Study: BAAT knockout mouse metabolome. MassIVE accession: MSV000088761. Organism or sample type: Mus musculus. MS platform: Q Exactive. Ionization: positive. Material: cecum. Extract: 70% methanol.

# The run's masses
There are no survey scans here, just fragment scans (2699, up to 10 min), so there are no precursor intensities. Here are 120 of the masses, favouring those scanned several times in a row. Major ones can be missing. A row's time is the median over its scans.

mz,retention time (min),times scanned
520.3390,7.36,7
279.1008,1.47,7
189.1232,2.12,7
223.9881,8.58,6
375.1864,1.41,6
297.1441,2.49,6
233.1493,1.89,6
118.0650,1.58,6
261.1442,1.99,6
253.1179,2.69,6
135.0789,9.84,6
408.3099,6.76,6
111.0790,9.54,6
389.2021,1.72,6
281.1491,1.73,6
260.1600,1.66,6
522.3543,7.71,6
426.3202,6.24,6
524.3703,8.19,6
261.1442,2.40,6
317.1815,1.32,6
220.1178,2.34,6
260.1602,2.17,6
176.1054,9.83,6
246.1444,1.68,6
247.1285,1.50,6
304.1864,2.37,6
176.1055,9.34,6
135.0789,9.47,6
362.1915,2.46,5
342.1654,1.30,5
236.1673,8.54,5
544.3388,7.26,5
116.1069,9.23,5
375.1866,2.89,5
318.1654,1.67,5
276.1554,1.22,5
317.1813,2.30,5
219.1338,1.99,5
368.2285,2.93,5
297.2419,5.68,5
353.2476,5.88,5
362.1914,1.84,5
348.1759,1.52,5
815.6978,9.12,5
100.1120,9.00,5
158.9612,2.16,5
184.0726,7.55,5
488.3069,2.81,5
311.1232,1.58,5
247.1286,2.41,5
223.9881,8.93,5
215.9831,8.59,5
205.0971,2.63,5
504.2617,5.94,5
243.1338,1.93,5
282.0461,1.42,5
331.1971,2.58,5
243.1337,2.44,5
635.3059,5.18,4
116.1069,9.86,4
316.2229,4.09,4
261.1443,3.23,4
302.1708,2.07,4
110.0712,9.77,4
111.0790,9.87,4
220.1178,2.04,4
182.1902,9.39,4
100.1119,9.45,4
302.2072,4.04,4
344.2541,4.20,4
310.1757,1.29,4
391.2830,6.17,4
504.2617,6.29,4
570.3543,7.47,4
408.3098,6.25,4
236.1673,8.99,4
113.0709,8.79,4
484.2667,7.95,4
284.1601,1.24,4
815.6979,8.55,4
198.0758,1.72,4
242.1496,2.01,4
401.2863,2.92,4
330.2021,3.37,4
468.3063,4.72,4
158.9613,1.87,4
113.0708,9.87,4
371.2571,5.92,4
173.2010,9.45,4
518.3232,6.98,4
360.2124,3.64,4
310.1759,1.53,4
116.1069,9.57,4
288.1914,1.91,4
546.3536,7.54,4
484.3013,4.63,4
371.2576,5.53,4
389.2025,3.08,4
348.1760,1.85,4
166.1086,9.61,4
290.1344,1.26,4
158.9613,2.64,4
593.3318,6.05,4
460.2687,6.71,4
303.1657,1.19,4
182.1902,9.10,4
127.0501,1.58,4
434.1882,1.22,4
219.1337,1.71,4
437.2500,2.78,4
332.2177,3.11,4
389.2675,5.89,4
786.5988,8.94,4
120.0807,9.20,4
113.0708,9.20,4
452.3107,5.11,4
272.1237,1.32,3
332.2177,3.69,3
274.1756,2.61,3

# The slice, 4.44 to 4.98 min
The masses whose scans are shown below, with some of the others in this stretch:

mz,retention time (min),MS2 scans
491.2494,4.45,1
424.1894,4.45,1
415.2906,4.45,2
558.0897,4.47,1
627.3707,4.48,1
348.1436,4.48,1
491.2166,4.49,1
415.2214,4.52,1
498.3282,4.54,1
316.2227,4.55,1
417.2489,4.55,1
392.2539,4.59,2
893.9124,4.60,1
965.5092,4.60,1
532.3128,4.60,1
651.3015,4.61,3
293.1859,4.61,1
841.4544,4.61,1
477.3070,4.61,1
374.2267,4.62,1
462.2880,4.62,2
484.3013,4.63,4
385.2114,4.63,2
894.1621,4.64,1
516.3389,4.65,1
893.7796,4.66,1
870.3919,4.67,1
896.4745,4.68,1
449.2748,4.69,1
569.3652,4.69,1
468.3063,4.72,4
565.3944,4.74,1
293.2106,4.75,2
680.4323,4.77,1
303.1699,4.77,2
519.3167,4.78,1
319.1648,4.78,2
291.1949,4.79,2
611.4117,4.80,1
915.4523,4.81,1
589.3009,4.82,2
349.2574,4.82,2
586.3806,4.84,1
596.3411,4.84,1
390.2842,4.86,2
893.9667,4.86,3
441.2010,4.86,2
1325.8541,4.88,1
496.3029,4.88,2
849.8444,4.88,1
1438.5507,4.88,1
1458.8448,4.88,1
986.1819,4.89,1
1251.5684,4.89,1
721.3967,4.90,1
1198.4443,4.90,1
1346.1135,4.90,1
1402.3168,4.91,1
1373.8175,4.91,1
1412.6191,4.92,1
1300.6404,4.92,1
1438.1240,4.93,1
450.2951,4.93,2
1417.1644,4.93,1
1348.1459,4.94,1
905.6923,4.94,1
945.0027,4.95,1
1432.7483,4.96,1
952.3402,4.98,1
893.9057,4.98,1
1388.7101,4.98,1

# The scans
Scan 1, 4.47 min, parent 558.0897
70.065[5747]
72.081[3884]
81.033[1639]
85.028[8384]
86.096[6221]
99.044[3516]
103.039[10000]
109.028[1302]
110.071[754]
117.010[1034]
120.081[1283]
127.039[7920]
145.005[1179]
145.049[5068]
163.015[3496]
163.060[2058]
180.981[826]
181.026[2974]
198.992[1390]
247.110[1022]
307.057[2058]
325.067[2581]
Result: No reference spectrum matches. No formula scored well. Low-mass fragments fit 145.049 C6H9O4+, 127.039 C6H7O3+, 120.081 C8H10N+, 110.071 C5H8N3+, 109.028 C6H5O2+, 103.039 C4H7O3+, 99.044 C5H7O2+, 86.096 C5H12N+, 85.028 C4H5O2+, 81.033 C5H5O+, 72.081 C4H10N+, 70.065 C4H8N+.

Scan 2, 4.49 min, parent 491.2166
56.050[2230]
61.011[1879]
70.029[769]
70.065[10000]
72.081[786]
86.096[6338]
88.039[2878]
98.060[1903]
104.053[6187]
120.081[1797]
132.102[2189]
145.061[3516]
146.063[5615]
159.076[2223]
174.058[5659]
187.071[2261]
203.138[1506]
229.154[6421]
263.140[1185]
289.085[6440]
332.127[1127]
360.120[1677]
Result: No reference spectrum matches. Formula candidates: C20H35N4O8S+, score 0.13. Low-mass fragments fit 159.076 C6H11N2O3+, 145.061 C5H9N2O3+, 132.102 C6H14NO2+, 120.081 C8H10N+, 98.060 C5H8NO+, 88.039 C3H6NO2+, 86.096 C5H12N+, 72.081 C4H10N+, 70.065 C4H8N+, 70.029 C3H4NO+, 56.050 C3H6N+.

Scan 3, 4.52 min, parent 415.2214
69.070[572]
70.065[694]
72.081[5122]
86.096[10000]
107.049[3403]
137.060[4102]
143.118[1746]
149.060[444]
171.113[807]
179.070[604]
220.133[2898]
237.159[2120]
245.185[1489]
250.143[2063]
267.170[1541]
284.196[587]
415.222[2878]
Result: C23H31N2O5+; most likely C23H30N2O5 as [M+H]+. No structure assigned.
Annotated peaks:
m/z 415.222 C23H31N2O5+ (precursor)
m/z 267.170 C14H23N2O3+
m/z 250.143 C14H20NO3+
m/z 245.185 C12H25N2O3+
m/z 237.159 C13H21N2O2+
m/z 220.133 C13H18NO2+
m/z 179.070 C10H11O3+
m/z 171.113 C8H15N2O2+
m/z 149.060 C9H9O2+
m/z 143.118 C7H15N2O+
m/z 137.060 C8H9O2+
m/z 107.049 C7H7O+
m/z 86.096 C5H12N+
m/z 72.081 C4H10N+
m/z 70.065 C4H8N+
m/z 69.070 C5H9+
Possible structures for C23H30N2O5 [M+H]+ (probability):
0.21 COc1cc(CCC(=O)NCCCCNC(=O)CCc2ccc(O)cc2)ccc1O (in silico)
0.79 other

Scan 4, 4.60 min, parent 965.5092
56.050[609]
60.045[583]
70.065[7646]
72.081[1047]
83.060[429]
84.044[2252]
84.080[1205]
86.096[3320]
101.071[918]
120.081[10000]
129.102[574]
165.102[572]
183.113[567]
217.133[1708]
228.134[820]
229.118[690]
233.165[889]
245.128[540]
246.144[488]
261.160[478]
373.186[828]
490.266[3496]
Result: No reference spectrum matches. No formula scored well. Low-mass fragments fit 165.102 C9H13N2O+, 129.102 C6H13N2O+, 120.081 C8H10N+, 101.071 C4H9N2O+, 86.096 C5H12N+, 84.080 C5H10N+, 84.044 C4H6NO+, 72.081 C4H10N+, 70.065 C4H8N+, 60.045 C2H6NO+, 56.050 C3H6N+.

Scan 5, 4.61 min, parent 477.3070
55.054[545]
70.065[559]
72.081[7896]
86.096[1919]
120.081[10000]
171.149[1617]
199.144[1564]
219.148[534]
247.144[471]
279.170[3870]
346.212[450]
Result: C25H41N4O5+; most likely C25H40N4O5 as [M+H]+. No structure assigned. Likely class: Polypeptides.
Annotated peaks:
m/z 346.212 C19H28N3O3+
m/z 279.170 C15H23N2O3+
m/z 247.144 C14H19N2O2+
m/z 219.148 C13H19N2O+
m/z 199.144 C10H19N2O2+
m/z 171.149 C9H19N2O+
m/z 120.081 C8H10N+
m/z 86.096 C5H12N+
m/z 72.081 C4H10N+
m/z 70.065 C4H8N+
m/z 55.054 C4H7+

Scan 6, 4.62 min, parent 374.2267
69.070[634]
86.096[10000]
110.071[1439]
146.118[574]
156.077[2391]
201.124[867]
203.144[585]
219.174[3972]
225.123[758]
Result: Tentative composition C17H32N3O6+. A better scan would help confirm this.
Annotated peaks:
m/z 225.123 C11H17N2O3+
m/z 219.174 C15H23O+
m/z 201.124 C9H17N2O3+
m/z 156.077 C6H10N3O2+
m/z 146.118 C7H16NO2+
m/z 110.071 C5H8N3+
m/z 86.096 C5H12N+
m/z 69.070 C5H9+

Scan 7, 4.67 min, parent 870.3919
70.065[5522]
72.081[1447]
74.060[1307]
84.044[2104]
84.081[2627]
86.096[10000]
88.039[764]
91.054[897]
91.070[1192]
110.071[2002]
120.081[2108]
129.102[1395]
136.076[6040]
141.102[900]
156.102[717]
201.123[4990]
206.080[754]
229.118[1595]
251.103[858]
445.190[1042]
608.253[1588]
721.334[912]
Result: Tentative composition C38H60N7O14S+.
Annotated peaks:
m/z 229.118 C10H17N2O4+
m/z 201.123 C9H17N2O3+
m/z 156.102 C8H14NO2+
m/z 141.102 C7H13N2O+
m/z 136.076 C8H10NO+
m/z 129.102 C6H13N2O+
m/z 120.081 C8H10N+
m/z 110.071 C5H8N3+
m/z 91.054 C7H7+
m/z 88.039 C3H6NO2+
m/z 86.096 C5H12N+
m/z 84.081 C5H10N+
m/z 84.044 C4H6NO+
m/z 74.060 C3H8NO+
m/z 72.081 C4H10N+
m/z 70.065 C4H8N+

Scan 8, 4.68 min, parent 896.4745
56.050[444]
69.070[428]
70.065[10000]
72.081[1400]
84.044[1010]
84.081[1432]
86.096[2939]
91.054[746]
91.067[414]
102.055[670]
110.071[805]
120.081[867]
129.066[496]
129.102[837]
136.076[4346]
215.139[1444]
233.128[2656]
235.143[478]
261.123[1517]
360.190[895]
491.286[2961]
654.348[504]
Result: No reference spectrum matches. No formula scored well. Low-mass fragments fit 136.076 C8H10NO+, 129.102 C6H13N2O+, 120.081 C8H10N+, 110.071 C5H8N3+, 102.055 C4H8NO2+, 91.054 C7H7+, 86.096 C5H12N+, 84.081 C5H10N+, 84.044 C4H6NO+, 72.081 C4H10N+, 70.065 C4H8N+.

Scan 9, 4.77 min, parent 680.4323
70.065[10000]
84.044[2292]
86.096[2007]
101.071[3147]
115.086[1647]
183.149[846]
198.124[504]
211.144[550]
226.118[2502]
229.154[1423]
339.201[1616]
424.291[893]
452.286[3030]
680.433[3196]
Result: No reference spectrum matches. No formula scored well. Low-mass fragments fit 115.086 C5H11N2O+, 101.071 C4H9N2O+, 86.096 C5H12N+, 84.044 C4H6NO+, 70.065 C4H8N+.

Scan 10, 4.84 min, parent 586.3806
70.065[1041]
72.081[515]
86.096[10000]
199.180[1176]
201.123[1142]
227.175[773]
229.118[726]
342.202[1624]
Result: C28H52N5O8+; most likely C28H51N5O8 as [M+H]+. No structure assigned.
Annotated peaks:
m/z 342.202 C16H28N3O5+
m/z 229.118 C10H17N2O4+
m/z 227.175 C12H23N2O2+
m/z 201.123 C9H17N2O3+
m/z 199.180 C11H23N2O+
m/z 86.096 C5H12N+
m/z 72.081 C4H10N+
m/z 70.065 C4H8N+

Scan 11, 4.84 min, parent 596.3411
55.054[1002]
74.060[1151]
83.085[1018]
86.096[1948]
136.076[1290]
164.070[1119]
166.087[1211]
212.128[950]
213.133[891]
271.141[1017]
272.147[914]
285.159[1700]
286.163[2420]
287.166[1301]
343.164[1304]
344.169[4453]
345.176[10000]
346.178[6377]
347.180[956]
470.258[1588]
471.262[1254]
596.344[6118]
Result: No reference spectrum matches. No formula scored well. Low-mass fragments fit 136.076 C8H10NO+, 86.096 C5H12N+, 83.085 C6H11+, 74.060 C3H8NO+, 55.054 C4H7+.

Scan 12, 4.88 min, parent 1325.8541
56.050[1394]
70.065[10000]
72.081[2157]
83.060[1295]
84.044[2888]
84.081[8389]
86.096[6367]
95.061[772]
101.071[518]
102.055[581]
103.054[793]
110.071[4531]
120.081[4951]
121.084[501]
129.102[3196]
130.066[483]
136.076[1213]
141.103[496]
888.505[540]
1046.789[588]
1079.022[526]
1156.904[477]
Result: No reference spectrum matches. No formula scored well. Low-mass fragments fit 136.076 C8H10NO+, 129.102 C6H13N2O+, 120.081 C8H10N+, 110.071 C5H8N3+, 103.054 C8H7+, 102.055 C4H8NO2+, 101.071 C4H9N2O+, 95.061 C5H7N2+, 86.096 C5H12N+, 84.081 C5H10N+, 84.044 C4H6NO+, 83.060 C4H7N2+, 72.081 C4H10N+, 70.065 C4H8N+, 56.050 C3H6N+.

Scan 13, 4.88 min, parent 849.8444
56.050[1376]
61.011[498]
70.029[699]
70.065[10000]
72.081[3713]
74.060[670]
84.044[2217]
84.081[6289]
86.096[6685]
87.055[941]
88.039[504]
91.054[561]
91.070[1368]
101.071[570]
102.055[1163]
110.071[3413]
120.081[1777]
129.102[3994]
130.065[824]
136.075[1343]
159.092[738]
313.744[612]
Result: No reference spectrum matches. No formula scored well. Low-mass fragments fit 159.092 C10H11N2+, 136.075 C8H10NO+, 130.065 C9H8N+, 129.102 C6H13N2O+, 120.081 C8H10N+, 110.071 C5H8N3+, 102.055 C4H8NO2+, 101.071 C4H9N2O+, 91.054 C7H7+, 88.039 C3H6NO2+, 87.055 C3H7N2O+, 86.096 C5H12N+, 84.081 C5H10N+, 84.044 C4H6NO+, 74.060 C3H8NO+, 72.081 C4H10N+, 70.065 C4H8N+, 70.029 C3H4NO+, 56.050 C3H6N+.

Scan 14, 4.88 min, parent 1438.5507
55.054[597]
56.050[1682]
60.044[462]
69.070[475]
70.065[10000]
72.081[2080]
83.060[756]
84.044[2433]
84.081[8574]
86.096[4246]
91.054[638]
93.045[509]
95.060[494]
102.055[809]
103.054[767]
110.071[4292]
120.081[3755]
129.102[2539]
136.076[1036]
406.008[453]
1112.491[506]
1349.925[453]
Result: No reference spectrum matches. No formula scored well. Low-mass fragments fit 136.076 C8H10NO+, 129.102 C6H13N2O+, 120.081 C8H10N+, 110.071 C5H8N3+, 103.054 C8H7+, 102.055 C4H8NO2+, 93.045 C5H5N2+, 91.054 C7H7+, 86.096 C5H12N+, 84.081 C5H10N+, 84.044 C4H6NO+, 83.060 C4H7N2+, 72.081 C4H10N+, 70.065 C4H8N+, 56.050 C3H6N+, 55.054 C4H7+.

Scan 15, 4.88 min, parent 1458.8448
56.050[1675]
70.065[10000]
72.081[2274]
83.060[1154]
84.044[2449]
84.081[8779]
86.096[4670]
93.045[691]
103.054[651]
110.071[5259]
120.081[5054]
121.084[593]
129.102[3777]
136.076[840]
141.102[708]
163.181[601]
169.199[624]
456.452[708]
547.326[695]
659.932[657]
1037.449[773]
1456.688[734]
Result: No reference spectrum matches. No formula scored well. Low-mass fragments fit 136.076 C8H10NO+, 129.102 C6H13N2O+, 120.081 C8H10N+, 110.071 C5H8N3+, 103.054 C8H7+, 93.045 C5H5N2+, 86.096 C5H12N+, 84.081 C5H10N+, 84.044 C4H6NO+, 83.060 C4H7N2+, 72.081 C4H10N+, 70.065 C4H8N+, 56.050 C3H6N+.

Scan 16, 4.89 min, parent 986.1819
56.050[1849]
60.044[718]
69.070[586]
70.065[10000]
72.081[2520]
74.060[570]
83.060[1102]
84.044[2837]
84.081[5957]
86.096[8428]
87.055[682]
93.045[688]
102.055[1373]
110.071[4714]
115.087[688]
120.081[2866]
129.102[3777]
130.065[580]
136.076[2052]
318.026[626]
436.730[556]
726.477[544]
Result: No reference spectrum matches. No formula scored well. Low-mass fragments fit 136.076 C8H10NO+, 130.065 C9H8N+, 129.102 C6H13N2O+, 120.081 C8H10N+, 115.087 C5H11N2O+, 110.071 C5H8N3+, 102.055 C4H8NO2+, 93.045 C5H5N2+, 87.055 C3H7N2O+, 86.096 C5H12N+, 84.081 C5H10N+, 84.044 C4H6NO+, 83.060 C4H7N2+, 74.060 C3H8NO+, 72.081 C4H10N+, 70.065 C4H8N+, 69.070 C5H9+, 60.044 C2H6NO+, 56.050 C3H6N+.

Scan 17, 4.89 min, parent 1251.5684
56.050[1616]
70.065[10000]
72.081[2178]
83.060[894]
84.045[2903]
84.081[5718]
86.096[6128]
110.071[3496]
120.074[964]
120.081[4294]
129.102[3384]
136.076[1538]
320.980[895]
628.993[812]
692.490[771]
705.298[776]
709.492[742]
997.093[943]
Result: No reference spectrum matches. No formula scored well. Low-mass fragments fit 136.076 C8H10NO+, 129.102 C6H13N2O+, 120.081 C8H10N+, 110.071 C5H8N3+, 86.096 C5H12N+, 84.081 C5H10N+, 84.045 C4H6NO+, 83.060 C4H7N2+, 72.081 C4H10N+, 70.065 C4H8N+, 56.050 C3H6N+.

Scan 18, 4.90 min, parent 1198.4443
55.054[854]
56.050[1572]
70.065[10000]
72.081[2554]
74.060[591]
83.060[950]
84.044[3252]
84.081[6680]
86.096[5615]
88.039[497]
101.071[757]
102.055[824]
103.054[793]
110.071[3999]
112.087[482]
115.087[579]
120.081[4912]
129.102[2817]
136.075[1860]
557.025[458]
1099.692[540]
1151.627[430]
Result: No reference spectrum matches. No formula scored well. Low-mass fragments fit 136.075 C8H10NO+, 129.102 C6H13N2O+, 120.081 C8H10N+, 115.087 C5H11N2O+, 110.071 C5H8N3+, 103.054 C8H7+, 102.055 C4H8NO2+, 101.071 C4H9N2O+, 86.096 C5H12N+, 84.081 C5H10N+, 84.044 C4H6NO+, 83.060 C4H7N2+, 74.060 C3H8NO+, 72.081 C4H10N+, 70.065 C4H8N+, 56.050 C3H6N+, 55.054 C4H7+.

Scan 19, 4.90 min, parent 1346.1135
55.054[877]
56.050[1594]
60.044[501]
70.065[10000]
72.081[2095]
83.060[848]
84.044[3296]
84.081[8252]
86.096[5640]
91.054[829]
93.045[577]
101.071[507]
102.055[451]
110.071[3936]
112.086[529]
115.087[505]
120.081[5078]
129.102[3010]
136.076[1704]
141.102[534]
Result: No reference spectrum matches. No formula scored well. Low-mass fragments fit 141.102 C7H13N2O+, 136.076 C8H10NO+, 129.102 C6H13N2O+, 120.081 C8H10N+, 115.087 C5H11N2O+, 112.086 C5H10N3+, 110.071 C5H8N3+, 101.071 C4H9N2O+, 93.045 C5H5N2+, 91.054 C7H7+, 86.096 C5H12N+, 84.081 C5H10N+, 84.044 C4H6NO+, 83.060 C4H7N2+, 72.081 C4H10N+, 70.065 C4H8N+, 60.044 C2H6NO+, 56.050 C3H6N+, 55.054 C4H7+.

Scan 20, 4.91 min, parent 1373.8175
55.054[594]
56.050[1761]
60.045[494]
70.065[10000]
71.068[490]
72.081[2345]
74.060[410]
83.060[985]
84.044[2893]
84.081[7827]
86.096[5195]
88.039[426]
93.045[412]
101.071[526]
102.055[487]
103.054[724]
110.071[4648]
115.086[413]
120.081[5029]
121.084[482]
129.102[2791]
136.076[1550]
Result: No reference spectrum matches. No formula scored well. Low-mass fragments fit 136.076 C8H10NO+, 129.102 C6H13N2O+, 120.081 C8H10N+, 110.071 C5H8N3+, 103.054 C8H7+, 101.071 C4H9N2O+, 86.096 C5H12N+, 84.081 C5H10N+, 84.044 C4H6NO+, 83.060 C4H7N2+, 72.081 C4H10N+, 70.065 C4H8N+, 56.050 C3H6N+, 55.054 C4H7+.

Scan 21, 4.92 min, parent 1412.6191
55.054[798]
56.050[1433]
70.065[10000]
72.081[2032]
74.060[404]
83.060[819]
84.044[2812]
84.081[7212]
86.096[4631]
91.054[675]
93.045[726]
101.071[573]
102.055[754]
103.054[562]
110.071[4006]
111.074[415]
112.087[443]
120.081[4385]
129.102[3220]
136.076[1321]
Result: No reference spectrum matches. No formula scored well. Low-mass fragments fit 136.076 C8H10NO+, 129.102 C6H13N2O+, 120.081 C8H10N+, 110.071 C5H8N3+, 103.054 C8H7+, 102.055 C4H8NO2+, 101.071 C4H9N2O+, 93.045 C5H5N2+, 91.054 C7H7+, 86.096 C5H12N+, 84.081 C5H10N+, 84.044 C4H6NO+, 83.060 C4H7N2+, 72.081 C4H10N+, 70.065 C4H8N+, 56.050 C3H6N+, 55.054 C4H7+.

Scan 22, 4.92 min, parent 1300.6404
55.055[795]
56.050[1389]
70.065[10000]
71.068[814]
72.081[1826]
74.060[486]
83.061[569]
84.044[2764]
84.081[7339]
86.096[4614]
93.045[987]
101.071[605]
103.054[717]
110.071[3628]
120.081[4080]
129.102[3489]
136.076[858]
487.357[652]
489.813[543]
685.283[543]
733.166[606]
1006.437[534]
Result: C64H90N11O18+; most likely C32H43N5O9 as [2M+NH4]+. No structure assigned. Likely class: Carboxylic acids and derivatives. Another ion of the same compound would help confirm this.
Annotated peaks:
m/z 136.076 C8H10NO+
m/z 129.102 C6H13N2O+
m/z 120.081 C8H10N+
m/z 110.071 C5H8N3+
m/z 103.054 C8H7+
m/z 101.071 C4H9N2O+
m/z 93.045 C5H5N2+
m/z 86.096 C5H12N+
m/z 84.081 C5H10N+
m/z 84.044 C4H6NO+
m/z 83.061 C4H7N2+
m/z 74.060 C3H8NO+
m/z 72.081 C4H10N+
m/z 70.065 C4H8N+
m/z 56.050 C3H6N+
m/z 55.055 C4H7+

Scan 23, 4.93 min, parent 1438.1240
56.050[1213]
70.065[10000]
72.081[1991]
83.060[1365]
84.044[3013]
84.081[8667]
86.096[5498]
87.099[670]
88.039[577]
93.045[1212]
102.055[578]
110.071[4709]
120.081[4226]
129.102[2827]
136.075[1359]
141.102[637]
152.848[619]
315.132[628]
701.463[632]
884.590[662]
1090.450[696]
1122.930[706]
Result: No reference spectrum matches. No formula scored well. Low-mass fragments fit 141.102 C7H13N2O+, 136.075 C8H10NO+, 129.102 C6H13N2O+, 120.081 C8H10N+, 110.071 C5H8N3+, 102.055 C4H8NO2+, 93.045 C5H5N2+, 88.039 C3H6NO2+, 86.096 C5H12N+, 84.081 C5H10N+, 84.044 C4H6NO+, 83.060 C4H7N2+, 72.081 C4H10N+, 70.065 C4H8N+, 56.050 C3H6N+.

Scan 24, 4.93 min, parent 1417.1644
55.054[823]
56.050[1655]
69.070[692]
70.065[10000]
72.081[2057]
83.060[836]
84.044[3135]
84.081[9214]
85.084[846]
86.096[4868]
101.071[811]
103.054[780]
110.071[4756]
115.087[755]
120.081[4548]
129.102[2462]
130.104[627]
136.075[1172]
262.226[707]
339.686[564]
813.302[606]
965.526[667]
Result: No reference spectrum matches. No formula scored well. Low-mass fragments fit 136.075 C8H10NO+, 129.102 C6H13N2O+, 120.081 C8H10N+, 115.087 C5H11N2O+, 110.071 C5H8N3+, 103.054 C8H7+, 101.071 C4H9N2O+, 86.096 C5H12N+, 84.081 C5H10N+, 84.044 C4H6NO+, 83.060 C4H7N2+, 72.081 C4H10N+, 70.065 C4H8N+, 69.070 C5H9+, 56.050 C3H6N+, 55.054 C4H7+.

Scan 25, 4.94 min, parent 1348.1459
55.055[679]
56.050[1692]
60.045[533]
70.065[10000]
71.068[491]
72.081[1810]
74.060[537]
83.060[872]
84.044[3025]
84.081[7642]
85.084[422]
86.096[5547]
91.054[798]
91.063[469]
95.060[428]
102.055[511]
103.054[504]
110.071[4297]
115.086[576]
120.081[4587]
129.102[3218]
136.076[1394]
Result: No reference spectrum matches. No formula scored well. Low-mass fragments fit 136.076 C8H10NO+, 129.102 C6H13N2O+, 120.081 C8H10N+, 115.086 C5H11N2O+, 110.071 C5H8N3+, 103.054 C8H7+, 102.055 C4H8NO2+, 91.054 C7H7+, 86.096 C5H12N+, 84.081 C5H10N+, 84.044 C4H6NO+, 83.060 C4H7N2+, 74.060 C3H8NO+, 72.081 C4H10N+, 70.065 C4H8N+, 60.045 C2H6NO+, 56.050 C3H6N+, 55.055 C4H7+.

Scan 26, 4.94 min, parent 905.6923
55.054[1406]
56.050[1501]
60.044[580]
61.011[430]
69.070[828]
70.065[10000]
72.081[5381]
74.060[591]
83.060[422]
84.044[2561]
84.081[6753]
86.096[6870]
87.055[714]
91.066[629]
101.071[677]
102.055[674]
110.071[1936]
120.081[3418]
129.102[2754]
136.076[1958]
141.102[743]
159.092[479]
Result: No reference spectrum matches. No formula scored well. Low-mass fragments fit 141.102 C7H13N2O+, 136.076 C8H10NO+, 129.102 C6H13N2O+, 120.081 C8H10N+, 110.071 C5H8N3+, 102.055 C4H8NO2+, 101.071 C4H9N2O+, 87.055 C3H7N2O+, 86.096 C5H12N+, 84.081 C5H10N+, 84.044 C4H6NO+, 74.060 C3H8NO+, 72.081 C4H10N+, 70.065 C4H8N+, 69.070 C5H9+, 60.044 C2H6NO+, 56.050 C3H6N+, 55.054 C4H7+.

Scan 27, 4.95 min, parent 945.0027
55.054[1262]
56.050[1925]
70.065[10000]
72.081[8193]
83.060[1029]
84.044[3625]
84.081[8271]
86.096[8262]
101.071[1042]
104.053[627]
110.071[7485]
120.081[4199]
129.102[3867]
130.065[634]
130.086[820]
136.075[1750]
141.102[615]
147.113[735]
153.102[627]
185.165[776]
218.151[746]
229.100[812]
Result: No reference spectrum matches. No formula scored well. Low-mass fragments fit 153.102 C8H13N2O+, 147.113 C6H15N2O2+, 141.102 C7H13N2O+, 136.075 C8H10NO+, 130.086 C6H12NO2+, 130.065 C9H8N+, 129.102 C6H13N2O+, 120.081 C8H10N+, 110.071 C5H8N3+, 101.071 C4H9N2O+, 86.096 C5H12N+, 84.081 C5H10N+, 84.044 C4H6NO+, 83.060 C4H7N2+, 72.081 C4H10N+, 70.065 C4H8N+, 56.050 C3H6N+, 55.054 C4H7+.

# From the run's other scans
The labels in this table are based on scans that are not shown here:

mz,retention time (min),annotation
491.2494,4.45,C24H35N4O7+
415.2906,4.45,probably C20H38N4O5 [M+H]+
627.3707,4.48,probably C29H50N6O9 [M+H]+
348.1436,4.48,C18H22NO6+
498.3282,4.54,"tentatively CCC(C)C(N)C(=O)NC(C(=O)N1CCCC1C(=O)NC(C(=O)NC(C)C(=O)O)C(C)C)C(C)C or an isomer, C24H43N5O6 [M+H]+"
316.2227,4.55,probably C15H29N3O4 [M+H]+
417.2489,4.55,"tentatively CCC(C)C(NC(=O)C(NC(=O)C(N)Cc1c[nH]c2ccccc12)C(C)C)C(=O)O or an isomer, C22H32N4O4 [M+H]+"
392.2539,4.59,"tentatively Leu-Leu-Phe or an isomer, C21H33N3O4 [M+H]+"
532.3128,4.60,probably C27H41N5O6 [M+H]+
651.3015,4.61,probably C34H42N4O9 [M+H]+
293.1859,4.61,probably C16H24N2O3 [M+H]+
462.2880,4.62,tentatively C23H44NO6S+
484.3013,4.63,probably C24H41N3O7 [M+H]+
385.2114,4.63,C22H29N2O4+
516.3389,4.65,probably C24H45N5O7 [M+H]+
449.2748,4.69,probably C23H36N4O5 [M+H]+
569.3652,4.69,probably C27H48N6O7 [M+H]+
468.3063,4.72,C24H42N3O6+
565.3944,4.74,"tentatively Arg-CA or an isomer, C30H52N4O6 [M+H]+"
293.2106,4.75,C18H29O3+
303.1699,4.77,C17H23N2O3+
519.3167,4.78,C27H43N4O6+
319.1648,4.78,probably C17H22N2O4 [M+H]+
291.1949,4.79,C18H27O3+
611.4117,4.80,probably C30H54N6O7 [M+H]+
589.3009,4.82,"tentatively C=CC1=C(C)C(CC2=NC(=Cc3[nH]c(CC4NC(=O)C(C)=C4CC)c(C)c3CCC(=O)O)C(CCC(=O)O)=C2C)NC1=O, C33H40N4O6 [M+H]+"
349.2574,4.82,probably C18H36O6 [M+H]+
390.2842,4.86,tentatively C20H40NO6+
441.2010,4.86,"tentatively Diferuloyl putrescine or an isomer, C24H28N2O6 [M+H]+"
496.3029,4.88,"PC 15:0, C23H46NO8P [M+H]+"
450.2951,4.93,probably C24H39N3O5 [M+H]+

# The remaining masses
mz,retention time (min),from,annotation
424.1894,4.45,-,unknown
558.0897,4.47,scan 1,unknown
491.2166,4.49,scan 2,unknown
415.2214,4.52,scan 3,probably C23H30N2O5 [M+H]+
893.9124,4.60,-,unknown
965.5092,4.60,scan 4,unknown
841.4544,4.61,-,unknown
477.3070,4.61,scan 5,probably C25H40N4O5 [M+H]+
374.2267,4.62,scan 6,tentatively C17H32N3O6+
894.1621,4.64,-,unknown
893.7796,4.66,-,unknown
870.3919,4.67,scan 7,tentatively C38H60N7O14S+
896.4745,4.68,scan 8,unknown
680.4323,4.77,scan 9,unknown
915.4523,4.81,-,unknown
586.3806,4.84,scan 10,probably C28H51N5O8 [M+H]+
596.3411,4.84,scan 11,unknown
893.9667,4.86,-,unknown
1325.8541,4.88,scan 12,unknown
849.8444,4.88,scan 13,unknown
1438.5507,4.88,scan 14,unknown
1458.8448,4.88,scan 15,unknown
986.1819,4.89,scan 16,unknown
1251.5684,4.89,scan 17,unknown
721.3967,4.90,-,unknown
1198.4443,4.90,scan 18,unknown
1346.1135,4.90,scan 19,unknown
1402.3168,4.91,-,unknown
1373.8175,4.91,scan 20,unknown
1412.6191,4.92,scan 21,unknown
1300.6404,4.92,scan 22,probably C32H43N5O9 [2M+NH4]+
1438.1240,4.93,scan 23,unknown
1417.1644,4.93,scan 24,unknown
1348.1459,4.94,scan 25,unknown
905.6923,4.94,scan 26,unknown
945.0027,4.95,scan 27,unknown
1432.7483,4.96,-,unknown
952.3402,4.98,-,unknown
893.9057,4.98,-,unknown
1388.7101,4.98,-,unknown